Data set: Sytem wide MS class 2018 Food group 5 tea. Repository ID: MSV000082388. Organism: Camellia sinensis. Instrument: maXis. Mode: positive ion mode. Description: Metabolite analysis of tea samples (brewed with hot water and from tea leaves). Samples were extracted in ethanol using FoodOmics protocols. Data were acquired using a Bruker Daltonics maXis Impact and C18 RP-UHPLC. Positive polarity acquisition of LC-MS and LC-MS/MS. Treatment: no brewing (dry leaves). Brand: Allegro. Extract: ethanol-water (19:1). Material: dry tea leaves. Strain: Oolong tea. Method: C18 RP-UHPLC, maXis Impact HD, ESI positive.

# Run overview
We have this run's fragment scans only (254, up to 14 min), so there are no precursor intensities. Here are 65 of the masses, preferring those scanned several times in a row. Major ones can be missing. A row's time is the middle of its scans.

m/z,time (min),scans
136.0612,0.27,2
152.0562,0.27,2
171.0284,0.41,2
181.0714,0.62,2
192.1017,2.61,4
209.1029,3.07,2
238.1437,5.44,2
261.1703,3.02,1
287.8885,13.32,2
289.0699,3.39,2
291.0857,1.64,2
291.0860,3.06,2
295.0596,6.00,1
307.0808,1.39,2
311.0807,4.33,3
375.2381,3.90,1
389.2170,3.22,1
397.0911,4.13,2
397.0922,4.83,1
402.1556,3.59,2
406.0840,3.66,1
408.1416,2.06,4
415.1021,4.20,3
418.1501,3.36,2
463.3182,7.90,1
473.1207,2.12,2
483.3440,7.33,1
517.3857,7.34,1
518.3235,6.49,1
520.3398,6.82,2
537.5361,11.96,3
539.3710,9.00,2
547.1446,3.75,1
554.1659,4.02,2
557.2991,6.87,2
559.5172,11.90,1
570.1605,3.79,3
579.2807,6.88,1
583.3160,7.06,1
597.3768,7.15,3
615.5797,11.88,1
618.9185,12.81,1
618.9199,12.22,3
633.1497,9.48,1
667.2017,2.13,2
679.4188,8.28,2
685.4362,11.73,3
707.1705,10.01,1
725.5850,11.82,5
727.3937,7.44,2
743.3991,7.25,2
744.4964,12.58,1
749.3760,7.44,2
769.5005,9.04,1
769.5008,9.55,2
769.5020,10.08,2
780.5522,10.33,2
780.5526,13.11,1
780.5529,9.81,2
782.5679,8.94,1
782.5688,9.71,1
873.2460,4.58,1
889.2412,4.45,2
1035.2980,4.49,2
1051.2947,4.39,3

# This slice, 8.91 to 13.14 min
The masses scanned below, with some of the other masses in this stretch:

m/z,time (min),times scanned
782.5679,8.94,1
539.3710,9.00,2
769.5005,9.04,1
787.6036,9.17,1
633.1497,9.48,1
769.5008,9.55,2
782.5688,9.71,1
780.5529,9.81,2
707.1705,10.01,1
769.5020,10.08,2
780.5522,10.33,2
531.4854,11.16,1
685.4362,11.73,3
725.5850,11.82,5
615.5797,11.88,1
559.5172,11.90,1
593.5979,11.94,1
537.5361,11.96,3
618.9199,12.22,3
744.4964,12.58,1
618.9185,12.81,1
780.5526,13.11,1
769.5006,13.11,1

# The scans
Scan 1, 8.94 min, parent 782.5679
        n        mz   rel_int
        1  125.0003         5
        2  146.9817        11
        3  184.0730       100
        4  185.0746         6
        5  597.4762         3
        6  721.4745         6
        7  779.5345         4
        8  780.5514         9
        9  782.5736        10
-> Ion formula probably C44H81NO8P+.
Peak assignments: 125.0003: C2H6O4P+; 184.0730: C5H15NO4P+; 782.5736: C44H81NO8P+ (precursor)

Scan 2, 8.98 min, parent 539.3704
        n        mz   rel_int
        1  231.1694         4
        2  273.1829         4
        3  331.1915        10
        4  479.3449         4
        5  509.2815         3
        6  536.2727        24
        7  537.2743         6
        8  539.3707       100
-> Ion formula probably C32H52NaO5+. Another ion of the same compound would help confirm this.

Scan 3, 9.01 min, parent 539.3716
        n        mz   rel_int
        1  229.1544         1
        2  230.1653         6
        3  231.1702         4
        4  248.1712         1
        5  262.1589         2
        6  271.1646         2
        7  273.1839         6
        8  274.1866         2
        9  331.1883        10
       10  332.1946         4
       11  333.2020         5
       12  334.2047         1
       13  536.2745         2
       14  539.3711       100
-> Ion formula probably C32H52NaO5+. Another ion of the same compound would help confirm this.
Peak assignments: 229.1544: C14H22NaO+; 230.1653: C16H22O+•; 231.1702: C14H24NaO+; 271.1646: C16H24NaO2+; 273.1839: C18H25O2+; 333.2020: C18H30NaO4+; 539.3711: C32H52NaO5+ (precursor)

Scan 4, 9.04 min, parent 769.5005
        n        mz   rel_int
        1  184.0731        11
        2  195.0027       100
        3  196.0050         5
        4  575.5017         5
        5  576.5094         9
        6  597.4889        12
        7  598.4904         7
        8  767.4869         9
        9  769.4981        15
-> Ion C40H75NaO10P+, likely [M+Na]+ of C40H75O10P; structure open.
Peak assignments: 195.0027: C3H9NaO6P+; 597.4889: C39H65O4+; 769.4981: C40H75NaO10P+ (precursor)

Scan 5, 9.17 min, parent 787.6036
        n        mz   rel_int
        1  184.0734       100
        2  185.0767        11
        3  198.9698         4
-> Ion formula C44H85NO8P+; adduct and structure open. What was isolated is the M+1 isotope of that ion.

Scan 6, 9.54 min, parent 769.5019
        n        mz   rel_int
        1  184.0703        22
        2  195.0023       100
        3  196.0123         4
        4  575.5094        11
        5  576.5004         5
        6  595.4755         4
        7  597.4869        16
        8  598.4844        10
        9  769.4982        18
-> Ion C40H75NaO10P+, likely [M+Na]+ of C40H75O10P; structure open.
Peak assignments: 195.0023: C3H9NaO6P+; 769.4982: C40H75NaO10P+ (precursor)

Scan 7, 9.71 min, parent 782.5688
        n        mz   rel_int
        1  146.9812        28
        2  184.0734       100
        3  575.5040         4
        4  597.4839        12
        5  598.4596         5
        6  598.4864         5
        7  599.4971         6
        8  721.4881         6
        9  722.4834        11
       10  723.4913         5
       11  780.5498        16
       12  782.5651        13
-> Ion formula probably C44H81NO8P+.
Peak assignments: 184.0734: C5H15NO4P+; 575.5040: C37H67O4+; 598.4596: C34H65NO5P+; 722.4834: C41H71O8P+•; 723.4913: C41H72O8P+; 782.5651: C44H81NO8P+ (precursor)

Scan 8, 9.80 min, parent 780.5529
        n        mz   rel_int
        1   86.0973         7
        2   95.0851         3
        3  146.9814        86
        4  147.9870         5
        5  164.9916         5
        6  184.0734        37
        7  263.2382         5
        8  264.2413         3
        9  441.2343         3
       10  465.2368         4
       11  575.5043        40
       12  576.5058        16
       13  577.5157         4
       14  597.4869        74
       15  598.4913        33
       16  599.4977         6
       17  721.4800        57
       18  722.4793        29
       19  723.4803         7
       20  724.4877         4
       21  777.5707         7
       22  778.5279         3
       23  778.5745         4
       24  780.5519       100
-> A weak lead: PC 34:2, C42H80NO8P, [M+Na]+.
Peak assignments: 86.0973: C5H12N+; 146.9814: C2H5NaO4P+; 164.9916: C2H7NaO5P+; 465.2368: C23H39NaO6P+; 721.4800: C39H71NaO8P+; 722.4793: C39H72NaO8P+•; 724.4877: C38H72NNaO8P+; 780.5519: C42H80NNaO8P+ (precursor)

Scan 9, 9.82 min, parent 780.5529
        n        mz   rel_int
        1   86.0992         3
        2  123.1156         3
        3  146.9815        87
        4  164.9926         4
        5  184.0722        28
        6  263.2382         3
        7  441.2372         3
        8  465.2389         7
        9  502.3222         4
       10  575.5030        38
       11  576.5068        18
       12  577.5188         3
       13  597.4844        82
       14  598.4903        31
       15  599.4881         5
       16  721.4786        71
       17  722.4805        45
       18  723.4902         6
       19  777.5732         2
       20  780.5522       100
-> A weak lead: PC 34:2, C42H80NO8P, [M+Na]+.
Peak assignments: 146.9815: C2H5NaO4P+; 164.9926: C2H7NaO5P+; 465.2389: C23H39NaO6P+; 502.3222: C24H50NNaO6P+; 721.4786: C39H71NaO8P+; 722.4805: C39H72NaO8P+•; 723.4902: C39H73NaO8P+; 780.5522: C42H80NNaO8P+ (precursor)

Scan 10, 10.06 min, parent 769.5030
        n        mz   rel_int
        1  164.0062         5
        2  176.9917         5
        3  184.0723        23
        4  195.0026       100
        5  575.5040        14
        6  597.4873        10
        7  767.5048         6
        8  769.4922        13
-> Ion formula probably C40H75NaO10P+.
Peak assignments: 176.9917: C3H7NaO5P+; 195.0026: C3H9NaO6P+; 575.5040: C37H67O4+; 769.4922: C40H75NaO10P+ (precursor)

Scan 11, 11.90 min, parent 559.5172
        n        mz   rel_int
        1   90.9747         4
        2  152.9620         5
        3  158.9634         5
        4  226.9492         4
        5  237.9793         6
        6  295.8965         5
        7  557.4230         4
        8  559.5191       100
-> Ion formula C34H68N2NaO2+; adduct and structure open. Another ion of the same compound would help confirm this.

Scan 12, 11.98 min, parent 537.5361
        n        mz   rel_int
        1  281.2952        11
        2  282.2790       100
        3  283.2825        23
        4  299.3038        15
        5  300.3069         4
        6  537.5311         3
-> [M+H]+ of C34H68N2O2; a weak lead is N-[2-(hexadecanoylamino)ethyl]hexadecanamide, CCCCCCCCCCCCCCCC(=O)NCCNC(=O)CCCCCCCCCCCCCCC or something close to it. Likely class: Fatty Acyls.
Peak assignments: 281.2952: C18H37N2+; 282.2790: C18H36NO+; 299.3038: C18H39N2O+; 537.5311: C34H69N2O2+ (precursor)

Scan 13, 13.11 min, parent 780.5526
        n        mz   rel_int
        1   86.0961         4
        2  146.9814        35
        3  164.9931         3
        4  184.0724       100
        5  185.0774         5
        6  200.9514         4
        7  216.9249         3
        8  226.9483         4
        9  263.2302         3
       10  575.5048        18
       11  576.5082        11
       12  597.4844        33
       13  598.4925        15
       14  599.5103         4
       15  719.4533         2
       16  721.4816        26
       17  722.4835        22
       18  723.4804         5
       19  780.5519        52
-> Ion formula probably C42H80NNaO8P+.
Peak assignments: 146.9814: C2H5NaO4P+; 722.4835: C39H72NaO8P+•; 780.5519: C42H80NNaO8P+ (precursor)

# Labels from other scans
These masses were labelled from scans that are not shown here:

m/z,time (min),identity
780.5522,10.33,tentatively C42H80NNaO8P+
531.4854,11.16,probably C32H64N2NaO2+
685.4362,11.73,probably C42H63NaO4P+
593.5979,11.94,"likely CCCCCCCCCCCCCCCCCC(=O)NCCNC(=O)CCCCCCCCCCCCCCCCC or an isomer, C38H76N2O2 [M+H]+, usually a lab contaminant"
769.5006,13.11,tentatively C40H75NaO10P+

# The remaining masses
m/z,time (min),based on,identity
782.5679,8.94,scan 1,tentatively C44H81NO8P+
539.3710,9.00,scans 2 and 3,tentatively C32H52NaO5+
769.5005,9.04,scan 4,probably C40H75O10P [M+Na]+
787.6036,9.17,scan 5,perhaps an isotope peak of C44H85NO8P+
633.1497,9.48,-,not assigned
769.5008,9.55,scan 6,probably C40H75O10P [M+Na]+
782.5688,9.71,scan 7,tentatively C44H81NO8P+
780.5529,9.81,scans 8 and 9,"tentatively PC 34:2, C42H80NO8P [M+Na]+"
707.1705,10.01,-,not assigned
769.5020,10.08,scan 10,tentatively C40H75NaO10P+
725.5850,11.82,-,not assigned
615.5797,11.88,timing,"probably [M+Na]+ of the molecule that gives 593.5979 (C38H76N2O2), usually a lab contaminant"
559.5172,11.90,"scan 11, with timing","probably [M+Na]+ of the molecule that gives 537.5361 (tentatively N-[2-(hexadecanoylamino)ethyl]hexadecanamide or an isomer), usually a lab contaminant"
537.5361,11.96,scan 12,"tentatively N-[2-(hexadecanoylamino)ethyl]hexadecanamide or an isomer, C34H68N2O2 [M+H]+, usually a lab contaminant"
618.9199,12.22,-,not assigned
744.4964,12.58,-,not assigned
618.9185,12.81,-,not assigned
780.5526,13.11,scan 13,tentatively C42H80NNaO8P+

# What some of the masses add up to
- At 11.94 min, 2 masses probably come from one molecule, likely CCCCCCCCCCCCCCCCCC(=O)NCCNC(=O)CCCCCCCCCCCCCCCCC or an isomer (C38H76N2O2), usually a lab contaminant: 593.5979 [M+H]+ and 615.5797 [M+Na]+.
- At 11.96 min, 2 masses probably come from one molecule, tentatively N-[2-(hexadecanoylamino)ethyl]hexadecanamide or an isomer (C34H68N2O2), usually a lab contaminant: 537.5361 [M+H]+ and 559.5172 [M+Na]+.